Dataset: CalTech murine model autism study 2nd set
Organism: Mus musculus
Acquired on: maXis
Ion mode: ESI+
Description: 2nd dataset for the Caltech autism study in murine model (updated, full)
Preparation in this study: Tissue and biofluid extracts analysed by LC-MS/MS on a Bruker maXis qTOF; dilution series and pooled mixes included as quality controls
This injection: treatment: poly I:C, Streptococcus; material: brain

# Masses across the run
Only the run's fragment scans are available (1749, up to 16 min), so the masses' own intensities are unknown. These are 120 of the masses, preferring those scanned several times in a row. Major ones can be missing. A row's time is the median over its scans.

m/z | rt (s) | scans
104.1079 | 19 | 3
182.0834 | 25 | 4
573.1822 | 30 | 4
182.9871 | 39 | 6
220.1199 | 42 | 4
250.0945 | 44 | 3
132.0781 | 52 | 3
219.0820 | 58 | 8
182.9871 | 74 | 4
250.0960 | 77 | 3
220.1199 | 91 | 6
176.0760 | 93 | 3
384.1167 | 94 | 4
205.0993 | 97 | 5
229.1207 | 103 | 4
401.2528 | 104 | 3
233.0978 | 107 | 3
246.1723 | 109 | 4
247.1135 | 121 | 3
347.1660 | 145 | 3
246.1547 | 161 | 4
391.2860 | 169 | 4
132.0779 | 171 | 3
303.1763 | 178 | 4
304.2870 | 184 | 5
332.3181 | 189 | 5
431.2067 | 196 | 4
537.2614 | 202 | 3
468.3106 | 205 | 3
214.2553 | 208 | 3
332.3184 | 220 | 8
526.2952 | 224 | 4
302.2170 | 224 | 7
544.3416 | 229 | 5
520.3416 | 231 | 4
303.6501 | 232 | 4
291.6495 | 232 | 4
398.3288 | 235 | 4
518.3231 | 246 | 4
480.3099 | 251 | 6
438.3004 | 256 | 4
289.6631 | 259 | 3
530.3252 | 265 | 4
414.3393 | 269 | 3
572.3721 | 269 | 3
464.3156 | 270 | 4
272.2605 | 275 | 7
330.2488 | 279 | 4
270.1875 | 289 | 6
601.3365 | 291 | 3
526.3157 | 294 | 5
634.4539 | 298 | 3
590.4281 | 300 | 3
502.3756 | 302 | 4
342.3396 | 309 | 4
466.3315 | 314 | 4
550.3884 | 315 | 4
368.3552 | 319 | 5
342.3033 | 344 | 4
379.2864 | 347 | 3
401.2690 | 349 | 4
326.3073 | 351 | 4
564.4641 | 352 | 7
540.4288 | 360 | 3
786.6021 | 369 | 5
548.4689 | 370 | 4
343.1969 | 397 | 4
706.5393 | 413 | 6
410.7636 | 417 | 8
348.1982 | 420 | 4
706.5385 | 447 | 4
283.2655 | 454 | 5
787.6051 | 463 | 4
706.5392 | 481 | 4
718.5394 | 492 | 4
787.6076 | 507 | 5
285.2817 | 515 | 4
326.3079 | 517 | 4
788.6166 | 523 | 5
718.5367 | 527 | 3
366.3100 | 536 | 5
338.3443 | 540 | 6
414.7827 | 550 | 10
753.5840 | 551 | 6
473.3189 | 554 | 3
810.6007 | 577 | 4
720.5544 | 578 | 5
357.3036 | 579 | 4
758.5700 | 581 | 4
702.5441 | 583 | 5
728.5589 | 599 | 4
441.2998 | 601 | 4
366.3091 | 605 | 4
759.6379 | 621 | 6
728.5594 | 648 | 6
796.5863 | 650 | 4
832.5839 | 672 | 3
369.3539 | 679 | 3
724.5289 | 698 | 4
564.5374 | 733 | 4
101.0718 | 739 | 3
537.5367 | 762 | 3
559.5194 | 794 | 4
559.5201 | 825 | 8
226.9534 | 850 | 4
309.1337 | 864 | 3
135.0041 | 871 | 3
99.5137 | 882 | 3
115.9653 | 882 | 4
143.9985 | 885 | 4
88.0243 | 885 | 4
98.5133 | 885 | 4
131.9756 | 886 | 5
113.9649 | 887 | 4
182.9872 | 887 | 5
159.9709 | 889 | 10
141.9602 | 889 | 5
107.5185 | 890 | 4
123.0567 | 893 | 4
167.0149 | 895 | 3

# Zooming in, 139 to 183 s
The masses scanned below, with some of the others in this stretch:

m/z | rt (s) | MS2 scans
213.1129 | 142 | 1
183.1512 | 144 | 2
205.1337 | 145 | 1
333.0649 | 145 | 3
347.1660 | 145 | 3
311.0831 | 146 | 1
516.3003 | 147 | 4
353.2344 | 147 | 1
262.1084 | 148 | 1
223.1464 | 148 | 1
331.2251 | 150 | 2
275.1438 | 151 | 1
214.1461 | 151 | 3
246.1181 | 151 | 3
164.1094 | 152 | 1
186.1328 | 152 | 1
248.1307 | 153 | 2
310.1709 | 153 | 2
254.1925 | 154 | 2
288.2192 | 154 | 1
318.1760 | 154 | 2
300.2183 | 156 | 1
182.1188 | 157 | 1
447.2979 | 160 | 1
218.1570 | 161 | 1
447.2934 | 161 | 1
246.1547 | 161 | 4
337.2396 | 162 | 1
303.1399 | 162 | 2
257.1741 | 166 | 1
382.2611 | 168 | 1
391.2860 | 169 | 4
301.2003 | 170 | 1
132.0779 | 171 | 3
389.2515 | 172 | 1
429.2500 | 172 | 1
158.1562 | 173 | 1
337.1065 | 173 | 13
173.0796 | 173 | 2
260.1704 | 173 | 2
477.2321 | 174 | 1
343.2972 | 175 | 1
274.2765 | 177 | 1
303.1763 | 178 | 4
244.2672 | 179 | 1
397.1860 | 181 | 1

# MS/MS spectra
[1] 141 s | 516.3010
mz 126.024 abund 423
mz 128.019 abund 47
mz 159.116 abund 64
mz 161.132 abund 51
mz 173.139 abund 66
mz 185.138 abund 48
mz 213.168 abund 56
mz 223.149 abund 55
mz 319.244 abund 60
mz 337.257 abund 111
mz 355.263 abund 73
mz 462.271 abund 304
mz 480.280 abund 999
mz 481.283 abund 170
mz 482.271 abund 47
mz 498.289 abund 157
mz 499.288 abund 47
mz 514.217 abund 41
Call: Level 3: C26H45NO7S | [M+H]+ | taurohyocholic acid or isomer | CC(CCC(=O)NCCS(=O)(=O)O)C1CCC2C3C(O)C(O)C4CC(O)CCC4(C)C3CCC12C.
Annotated peaks:
  126.024 C2H8NO3S+
  319.244 C24H31+
  462.271 C26H40NO4S+ loss of 3 H2O
  480.280 C26H42NO5S+ loss of 2 H2O
  498.289 C26H44NO6S+ loss of H2O

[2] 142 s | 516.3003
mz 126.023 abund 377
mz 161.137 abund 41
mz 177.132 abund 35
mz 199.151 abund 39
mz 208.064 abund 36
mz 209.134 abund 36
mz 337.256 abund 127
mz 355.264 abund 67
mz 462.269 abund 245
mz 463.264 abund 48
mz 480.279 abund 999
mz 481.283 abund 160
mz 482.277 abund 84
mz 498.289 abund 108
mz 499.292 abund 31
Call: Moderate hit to taurohyocholic acid, CC(CCC(=O)NCCS(=O)(=O)O)C1CCC2C3C(O)C(O)C4CC(O)CCC4(C)C3CCC12C; C26H45NO7S as [M+H]+. The formula is firmer than the structure.
Annotated peaks:
  126.023 C2H8NO3S+
  337.256 C24H33O+
  355.264 C24H35O2+
  462.269 C26H40NO4S+ loss of 3 H2O
  480.279 C26H42NO5S+ loss of 2 H2O
  498.289 C26H44NO6S+ loss of H2O

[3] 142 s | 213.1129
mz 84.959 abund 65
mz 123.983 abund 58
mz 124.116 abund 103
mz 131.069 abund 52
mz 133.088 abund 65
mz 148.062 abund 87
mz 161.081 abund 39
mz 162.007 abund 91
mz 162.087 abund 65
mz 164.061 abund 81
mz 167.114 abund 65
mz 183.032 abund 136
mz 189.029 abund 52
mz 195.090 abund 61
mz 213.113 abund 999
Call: The ion is C11H17O4+. A better scan would help confirm this.

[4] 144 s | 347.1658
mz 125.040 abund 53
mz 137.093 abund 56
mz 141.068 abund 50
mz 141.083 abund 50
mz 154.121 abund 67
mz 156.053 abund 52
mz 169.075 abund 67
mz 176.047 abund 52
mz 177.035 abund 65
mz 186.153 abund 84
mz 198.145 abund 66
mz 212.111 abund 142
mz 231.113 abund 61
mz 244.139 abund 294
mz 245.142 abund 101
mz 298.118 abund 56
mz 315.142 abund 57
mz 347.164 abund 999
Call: Losses from the precursor: CH4O to 315.142. Formula: undetermined. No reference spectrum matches.

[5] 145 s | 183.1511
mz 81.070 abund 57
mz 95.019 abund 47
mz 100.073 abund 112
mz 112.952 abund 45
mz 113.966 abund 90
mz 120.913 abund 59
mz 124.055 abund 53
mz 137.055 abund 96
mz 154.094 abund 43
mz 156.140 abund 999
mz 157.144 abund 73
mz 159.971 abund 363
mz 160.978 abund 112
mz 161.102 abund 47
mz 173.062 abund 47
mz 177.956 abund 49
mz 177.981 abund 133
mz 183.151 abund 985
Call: Likely formula C10H18N2O ([M+H]+, ion C10H19N2O+). A better scan would help confirm this.
Annotated peaks:
  81.070 C6H9+
  156.140 C9H18NO+ loss of HCN
  183.151 precursor

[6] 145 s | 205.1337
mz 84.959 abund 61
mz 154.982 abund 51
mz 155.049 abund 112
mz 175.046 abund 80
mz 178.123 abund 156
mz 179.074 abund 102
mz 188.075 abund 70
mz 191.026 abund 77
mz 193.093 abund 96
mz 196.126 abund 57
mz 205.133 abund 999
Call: Comes out with scan 5, and together they fit one molecule, C10H18N2O, as [M+H]+ there and [M+Na]+ here. So this ion is probably C10H18N2NaO+.

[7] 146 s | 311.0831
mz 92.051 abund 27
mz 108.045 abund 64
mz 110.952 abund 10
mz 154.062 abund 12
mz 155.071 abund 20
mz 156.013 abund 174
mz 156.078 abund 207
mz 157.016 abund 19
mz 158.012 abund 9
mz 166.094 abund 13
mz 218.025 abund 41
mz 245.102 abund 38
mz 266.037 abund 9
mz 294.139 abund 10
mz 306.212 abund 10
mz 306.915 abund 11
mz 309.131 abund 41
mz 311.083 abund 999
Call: [M+H]+ of C12H14N4O4S. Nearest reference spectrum Sulfadimethoxine, COc1cc(NS(=O)(=O)c2ccc(N)cc2)nc(OC)n1; the fit is partial, so an isomer is as likely. Ambiguous: Sulfadoxine (COc1ncnc(NS(=O)(=O)c2ccc(N)cc2)c1OC) fits too.
Annotated peaks:
  92.051 C6H6N+
  108.045 C6H6NO+
  154.062 C6H8N3O2+
  156.013 C6H6NO2S+
  156.078 C6H10N3O2+
  218.025 C6H8N3O4S+ loss of C6H7N
  311.083 precursor

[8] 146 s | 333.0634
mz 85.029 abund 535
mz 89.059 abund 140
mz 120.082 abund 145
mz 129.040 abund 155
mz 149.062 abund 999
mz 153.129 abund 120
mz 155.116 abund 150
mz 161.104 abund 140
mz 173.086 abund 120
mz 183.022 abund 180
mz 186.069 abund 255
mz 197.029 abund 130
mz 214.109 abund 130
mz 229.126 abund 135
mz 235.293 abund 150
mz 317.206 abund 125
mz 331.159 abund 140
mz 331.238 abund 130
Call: Comes out with scan 7, and together they fit one molecule, C12H14N4O4S, as [M+H]+ there and [M+Na]+ here. So this ion is probably C12H14N4NaO4S+.

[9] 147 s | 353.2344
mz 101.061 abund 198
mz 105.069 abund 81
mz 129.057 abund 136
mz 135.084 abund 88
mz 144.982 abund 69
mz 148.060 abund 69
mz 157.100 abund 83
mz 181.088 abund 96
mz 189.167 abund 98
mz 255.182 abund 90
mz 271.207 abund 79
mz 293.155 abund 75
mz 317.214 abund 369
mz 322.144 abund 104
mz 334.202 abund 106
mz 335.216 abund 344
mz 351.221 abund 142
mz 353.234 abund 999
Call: Likely formula C20H32O5 ([M+H]+, ion C20H33O5+).

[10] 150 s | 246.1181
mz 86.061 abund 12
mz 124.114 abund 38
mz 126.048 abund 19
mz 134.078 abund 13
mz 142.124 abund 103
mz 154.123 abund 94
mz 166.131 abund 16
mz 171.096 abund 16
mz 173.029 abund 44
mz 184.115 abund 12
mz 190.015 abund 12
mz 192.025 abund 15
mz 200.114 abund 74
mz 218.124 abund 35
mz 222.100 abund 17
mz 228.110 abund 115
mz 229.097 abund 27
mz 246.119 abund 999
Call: Losses from the precursor: H2O to 228.110, CO to 218.124, CH2O2 to 200.114. Low-mass fragments fit 86.061 C4H8NO+. Formula: undetermined. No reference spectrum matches.

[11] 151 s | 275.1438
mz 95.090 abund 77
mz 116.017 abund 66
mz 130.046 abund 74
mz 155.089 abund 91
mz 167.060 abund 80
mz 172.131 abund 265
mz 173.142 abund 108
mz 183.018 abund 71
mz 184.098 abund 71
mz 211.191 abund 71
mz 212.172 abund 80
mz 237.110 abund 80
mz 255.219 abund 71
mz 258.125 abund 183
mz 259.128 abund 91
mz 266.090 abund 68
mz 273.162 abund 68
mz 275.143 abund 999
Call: Formula: undetermined. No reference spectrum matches.

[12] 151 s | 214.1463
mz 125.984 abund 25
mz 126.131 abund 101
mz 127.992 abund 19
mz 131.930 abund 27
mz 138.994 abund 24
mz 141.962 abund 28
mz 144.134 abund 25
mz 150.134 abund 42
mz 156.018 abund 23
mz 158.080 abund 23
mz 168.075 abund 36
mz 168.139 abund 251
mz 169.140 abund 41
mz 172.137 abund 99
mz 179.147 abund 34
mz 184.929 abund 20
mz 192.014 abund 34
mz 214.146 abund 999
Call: The ion is C11H20NO3+. A better scan would help confirm this.

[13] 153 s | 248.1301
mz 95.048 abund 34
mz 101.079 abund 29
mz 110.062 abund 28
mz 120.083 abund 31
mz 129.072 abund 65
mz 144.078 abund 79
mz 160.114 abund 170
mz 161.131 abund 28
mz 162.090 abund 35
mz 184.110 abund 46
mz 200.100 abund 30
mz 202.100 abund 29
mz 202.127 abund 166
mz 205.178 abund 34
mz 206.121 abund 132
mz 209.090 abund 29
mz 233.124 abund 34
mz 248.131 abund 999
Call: Likely formula C14H17NO3 ([M+H]+, ion C14H18NO3+).

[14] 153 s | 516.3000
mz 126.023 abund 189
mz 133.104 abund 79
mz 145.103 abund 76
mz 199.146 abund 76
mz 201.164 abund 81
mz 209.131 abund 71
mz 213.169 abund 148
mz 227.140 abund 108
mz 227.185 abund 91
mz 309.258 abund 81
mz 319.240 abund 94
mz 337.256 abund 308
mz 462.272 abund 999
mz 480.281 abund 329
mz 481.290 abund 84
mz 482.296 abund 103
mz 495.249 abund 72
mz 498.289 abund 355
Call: [M+H]+ of C26H45NO7S; probably Taurocholic acid, CC(CCC(=O)NCCS(=O)(=O)O)C1CCC2C3C(O)CC4CC(O)CCC4(C)C3CC(O)C12C or a near isomer.
Annotated peaks:
  126.023 C2H8NO3S+
  145.103 C11H13+
  201.164 C15H21+
  213.169 C13H25S+
  227.185 C14H27S+
  309.258 C23H33+
  337.256 C24H33O+
  462.272 C26H40NO4S+ loss of 3 H2O
  480.281 C26H42NO5S+ loss of 2 H2O
  498.289 C26H44NO6S+ loss of H2O
Structure candidates for C26H45NO7S [M+H]+, most likely first:
  9% taurohyocholic acid, CC(CCC(=O)NCCS(=O)(=O)O)C1CCC2C3C(O)C(O)C4CC(O)CCC4(C)C3CCC12C
  9% Taurocholic acid, CC(CCC(=O)NCCS(=O)(=O)O)C1CCC2C3C(O)CC4CC(O)CCC4(C)C3CC(O)C12C
  5% CC(CCC(=O)NCCS(=O)(=O)O)C1CCC2C3(O)CCC4CC(O)CCC4(C)C3CC(O)C12C
  77% not listed

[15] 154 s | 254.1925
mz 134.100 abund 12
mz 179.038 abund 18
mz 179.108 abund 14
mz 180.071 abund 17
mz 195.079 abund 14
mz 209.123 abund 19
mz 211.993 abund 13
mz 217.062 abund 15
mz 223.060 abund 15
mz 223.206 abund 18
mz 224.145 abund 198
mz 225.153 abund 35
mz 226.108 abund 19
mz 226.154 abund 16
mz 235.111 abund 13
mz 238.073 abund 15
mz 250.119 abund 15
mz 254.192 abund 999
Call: Best ion formula, uncertain: C18H24N+.
Annotated peaks:
  224.145 C16H18N+ loss of C2H6
  225.153 C16H19N+•
  254.192 precursor

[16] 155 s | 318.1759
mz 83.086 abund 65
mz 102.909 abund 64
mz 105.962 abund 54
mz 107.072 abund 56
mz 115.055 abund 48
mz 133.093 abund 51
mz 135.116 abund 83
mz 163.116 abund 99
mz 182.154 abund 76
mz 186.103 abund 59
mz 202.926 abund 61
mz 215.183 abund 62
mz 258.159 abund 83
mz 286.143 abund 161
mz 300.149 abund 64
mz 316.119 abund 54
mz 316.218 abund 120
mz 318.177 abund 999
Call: Low-mass fragments fit 115.055 C9H7+, 83.086 C6H11+. Formula: undetermined. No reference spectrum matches.

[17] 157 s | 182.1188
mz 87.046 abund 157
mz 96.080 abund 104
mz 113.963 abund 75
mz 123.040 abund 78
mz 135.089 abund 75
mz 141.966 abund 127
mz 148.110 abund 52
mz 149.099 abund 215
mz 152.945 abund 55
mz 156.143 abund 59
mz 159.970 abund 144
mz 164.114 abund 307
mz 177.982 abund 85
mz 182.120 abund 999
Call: Best ion formula, uncertain: C10H16NO2+. Another ion of the same compound would help confirm this.

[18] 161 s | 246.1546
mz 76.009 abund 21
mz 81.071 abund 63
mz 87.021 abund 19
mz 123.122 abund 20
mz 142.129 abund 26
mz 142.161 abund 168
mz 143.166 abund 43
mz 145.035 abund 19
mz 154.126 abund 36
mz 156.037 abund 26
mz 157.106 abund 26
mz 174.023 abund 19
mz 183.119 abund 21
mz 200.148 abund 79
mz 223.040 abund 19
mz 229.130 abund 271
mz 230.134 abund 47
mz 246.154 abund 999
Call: Best ion formula, uncertain: C12H24NO2S+. A better scan would help confirm this.

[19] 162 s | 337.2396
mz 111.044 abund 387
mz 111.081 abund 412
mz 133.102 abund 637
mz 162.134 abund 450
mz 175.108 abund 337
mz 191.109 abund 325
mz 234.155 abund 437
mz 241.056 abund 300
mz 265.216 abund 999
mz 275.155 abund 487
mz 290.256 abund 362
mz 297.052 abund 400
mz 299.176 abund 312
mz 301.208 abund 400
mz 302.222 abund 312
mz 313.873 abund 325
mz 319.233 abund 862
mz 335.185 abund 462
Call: The ion is C20H33O4+.

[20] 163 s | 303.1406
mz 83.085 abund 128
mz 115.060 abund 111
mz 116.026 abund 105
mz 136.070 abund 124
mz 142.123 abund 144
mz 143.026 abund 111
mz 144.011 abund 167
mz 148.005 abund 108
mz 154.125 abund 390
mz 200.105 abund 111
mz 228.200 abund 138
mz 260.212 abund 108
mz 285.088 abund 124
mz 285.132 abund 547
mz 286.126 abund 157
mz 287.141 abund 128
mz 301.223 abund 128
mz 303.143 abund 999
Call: Losses from the precursor: H2O to 285.132. Low-mass fragments fit 154.125 C9H16NO+. Formula: undetermined. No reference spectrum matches.

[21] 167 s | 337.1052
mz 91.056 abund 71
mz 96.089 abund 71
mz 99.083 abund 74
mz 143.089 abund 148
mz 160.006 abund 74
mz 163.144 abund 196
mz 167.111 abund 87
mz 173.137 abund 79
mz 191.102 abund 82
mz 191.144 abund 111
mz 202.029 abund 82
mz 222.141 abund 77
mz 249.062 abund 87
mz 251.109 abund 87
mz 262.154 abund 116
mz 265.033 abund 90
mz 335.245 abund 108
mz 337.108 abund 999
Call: The ion is C18H18NaO5+. Another ion of the same compound would help confirm this.

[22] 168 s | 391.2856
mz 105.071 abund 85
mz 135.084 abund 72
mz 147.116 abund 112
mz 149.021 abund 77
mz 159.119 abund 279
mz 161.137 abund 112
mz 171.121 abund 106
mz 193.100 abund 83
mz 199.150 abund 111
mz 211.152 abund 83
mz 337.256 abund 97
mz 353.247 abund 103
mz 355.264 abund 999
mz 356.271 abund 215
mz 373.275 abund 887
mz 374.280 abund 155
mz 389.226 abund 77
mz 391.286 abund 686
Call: The ion is C24H39O4+. Likely class: Steroids and steroid derivatives. A better scan would help confirm this.
Annotated peaks:
  105.071 C8H9+
  199.150 C15H19+
  337.256 C24H33O+ loss of 3 H2O
  355.264 C24H35O2+ loss of 2 H2O
  373.275 C24H37O3+ loss of H2O
  391.286 precursor

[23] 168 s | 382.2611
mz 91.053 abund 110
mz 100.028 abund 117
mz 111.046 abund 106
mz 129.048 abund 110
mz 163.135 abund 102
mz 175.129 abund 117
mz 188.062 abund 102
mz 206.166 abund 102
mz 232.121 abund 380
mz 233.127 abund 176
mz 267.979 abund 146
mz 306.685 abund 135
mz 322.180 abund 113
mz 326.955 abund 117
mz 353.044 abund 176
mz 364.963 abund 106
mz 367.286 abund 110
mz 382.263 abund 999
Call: Low-mass fragments fit 111.046 C6H7O2+. Formula: undetermined. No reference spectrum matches.

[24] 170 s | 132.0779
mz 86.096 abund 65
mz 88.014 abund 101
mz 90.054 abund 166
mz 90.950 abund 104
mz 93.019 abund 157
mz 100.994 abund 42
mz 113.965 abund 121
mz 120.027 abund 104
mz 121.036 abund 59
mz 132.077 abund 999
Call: Best ion formula, uncertain: C4H10N3O2+. A better scan would help confirm this.

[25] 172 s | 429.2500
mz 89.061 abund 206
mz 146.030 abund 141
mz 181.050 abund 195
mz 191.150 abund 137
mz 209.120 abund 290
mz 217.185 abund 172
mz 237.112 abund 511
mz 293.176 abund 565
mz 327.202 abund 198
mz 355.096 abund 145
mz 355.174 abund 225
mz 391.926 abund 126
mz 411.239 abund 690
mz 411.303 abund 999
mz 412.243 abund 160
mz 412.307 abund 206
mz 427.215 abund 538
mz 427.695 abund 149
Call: The ion is C22H37O8+. A better scan would help confirm this.

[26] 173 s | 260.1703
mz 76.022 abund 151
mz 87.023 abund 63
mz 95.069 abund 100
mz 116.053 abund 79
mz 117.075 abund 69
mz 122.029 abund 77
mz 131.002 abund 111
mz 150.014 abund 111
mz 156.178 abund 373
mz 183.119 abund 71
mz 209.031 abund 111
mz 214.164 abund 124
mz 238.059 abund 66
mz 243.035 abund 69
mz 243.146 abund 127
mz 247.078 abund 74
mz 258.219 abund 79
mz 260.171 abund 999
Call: Best ion formula, uncertain: C13H26NO2S+. A better scan would help confirm this.

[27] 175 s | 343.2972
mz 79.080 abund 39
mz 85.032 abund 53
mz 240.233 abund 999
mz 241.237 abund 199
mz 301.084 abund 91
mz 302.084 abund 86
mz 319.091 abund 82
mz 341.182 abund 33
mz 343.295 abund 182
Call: Best ion formula, uncertain: C19H39N2O3+. A better scan would help confirm this.
Annotated peaks:
  240.233 C15H30NO+
  343.295 precursor

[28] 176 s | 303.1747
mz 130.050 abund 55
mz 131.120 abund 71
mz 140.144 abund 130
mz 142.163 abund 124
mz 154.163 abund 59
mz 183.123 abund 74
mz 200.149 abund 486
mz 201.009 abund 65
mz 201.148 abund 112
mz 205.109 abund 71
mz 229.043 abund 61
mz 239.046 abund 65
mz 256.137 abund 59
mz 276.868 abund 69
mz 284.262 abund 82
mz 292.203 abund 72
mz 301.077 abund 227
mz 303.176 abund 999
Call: Low-mass fragments fit 140.144 C9H18N+, 131.120 C6H15N2O+. Formula: undetermined. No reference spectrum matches.

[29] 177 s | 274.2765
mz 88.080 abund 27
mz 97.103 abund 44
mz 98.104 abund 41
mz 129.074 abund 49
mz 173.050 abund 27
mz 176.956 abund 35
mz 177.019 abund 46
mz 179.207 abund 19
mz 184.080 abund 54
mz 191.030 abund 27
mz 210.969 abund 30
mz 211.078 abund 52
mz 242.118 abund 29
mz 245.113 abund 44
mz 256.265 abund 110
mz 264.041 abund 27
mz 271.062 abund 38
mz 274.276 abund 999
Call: Best ion formula, uncertain: C16H36NO2+.

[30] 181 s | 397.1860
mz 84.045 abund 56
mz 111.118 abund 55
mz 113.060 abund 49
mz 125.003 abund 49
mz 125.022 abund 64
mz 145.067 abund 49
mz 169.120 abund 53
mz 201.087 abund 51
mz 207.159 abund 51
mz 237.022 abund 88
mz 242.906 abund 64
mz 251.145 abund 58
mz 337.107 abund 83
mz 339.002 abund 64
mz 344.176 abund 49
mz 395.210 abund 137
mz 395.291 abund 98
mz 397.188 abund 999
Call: Low-mass fragments fit 111.118 C8H15+, 84.045 C4H6NO+. Formula: undetermined. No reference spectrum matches.

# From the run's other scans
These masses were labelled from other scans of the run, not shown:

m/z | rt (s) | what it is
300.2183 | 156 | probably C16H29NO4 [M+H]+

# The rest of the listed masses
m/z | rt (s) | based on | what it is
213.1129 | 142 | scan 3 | probably C11H17O4+
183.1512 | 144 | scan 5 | probably C10H18N2O [M+H]+
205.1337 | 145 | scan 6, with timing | probably [M+Na]+ of the molecule that gives 183.1512 (C10H18N2O)
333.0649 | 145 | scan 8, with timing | probably [M+Na]+ of the molecule that gives 311.0831 (tentatively Sulfadimethoxine or an isomer), often an added standard
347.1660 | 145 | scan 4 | not assigned
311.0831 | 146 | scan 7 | tentatively Sulfadimethoxine or an isomer, C12H14N4O4S [M+H]+, often an added standard
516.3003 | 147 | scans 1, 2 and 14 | likely Taurocholic acid or an isomer, C26H45NO7S [M+H]+
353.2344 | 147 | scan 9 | probably C20H32O5 [M+H]+
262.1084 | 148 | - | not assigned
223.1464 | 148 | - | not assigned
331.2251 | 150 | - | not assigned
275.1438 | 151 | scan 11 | not assigned
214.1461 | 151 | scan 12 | probably C11H20NO3+
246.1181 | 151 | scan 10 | not assigned
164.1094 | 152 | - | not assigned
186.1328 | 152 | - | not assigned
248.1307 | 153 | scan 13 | probably C14H17NO3 [M+H]+
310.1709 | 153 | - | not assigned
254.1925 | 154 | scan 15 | tentatively C18H24N+
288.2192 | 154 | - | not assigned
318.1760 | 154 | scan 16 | not assigned
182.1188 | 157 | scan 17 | tentatively C10H16NO2+
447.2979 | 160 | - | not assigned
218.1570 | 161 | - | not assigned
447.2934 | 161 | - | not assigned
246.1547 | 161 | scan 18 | tentatively C12H24NO2S+
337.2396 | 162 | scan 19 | probably C20H33O4+
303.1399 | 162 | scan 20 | not assigned
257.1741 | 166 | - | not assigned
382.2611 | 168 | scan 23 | not assigned
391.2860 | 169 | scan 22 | probably C24H39O4+
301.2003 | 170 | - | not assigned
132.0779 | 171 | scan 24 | tentatively C4H10N3O2+
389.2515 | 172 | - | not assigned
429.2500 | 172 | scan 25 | probably C22H37O8+
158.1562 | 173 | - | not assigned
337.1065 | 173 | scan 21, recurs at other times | probably C18H18NaO5+ (perhaps background, or a peak's tail)
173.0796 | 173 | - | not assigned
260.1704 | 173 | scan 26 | tentatively C13H26NO2S+
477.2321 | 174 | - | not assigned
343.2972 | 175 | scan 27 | tentatively C19H39N2O3+
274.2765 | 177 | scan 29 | tentatively C16H36NO2+
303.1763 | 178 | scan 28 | not assigned
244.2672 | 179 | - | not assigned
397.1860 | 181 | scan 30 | not assigned

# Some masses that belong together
- At 144 s, 2 masses probably come from one molecule, C10H18N2O: 183.1512 [M+H]+ and 205.1337 [M+Na]+.
- At 146 s, 2 masses probably come from one molecule, tentatively Sulfadimethoxine or an isomer (C12H14N4O4S), often an added standard: 311.0831 [M+H]+ and 333.0649 [M+Na]+.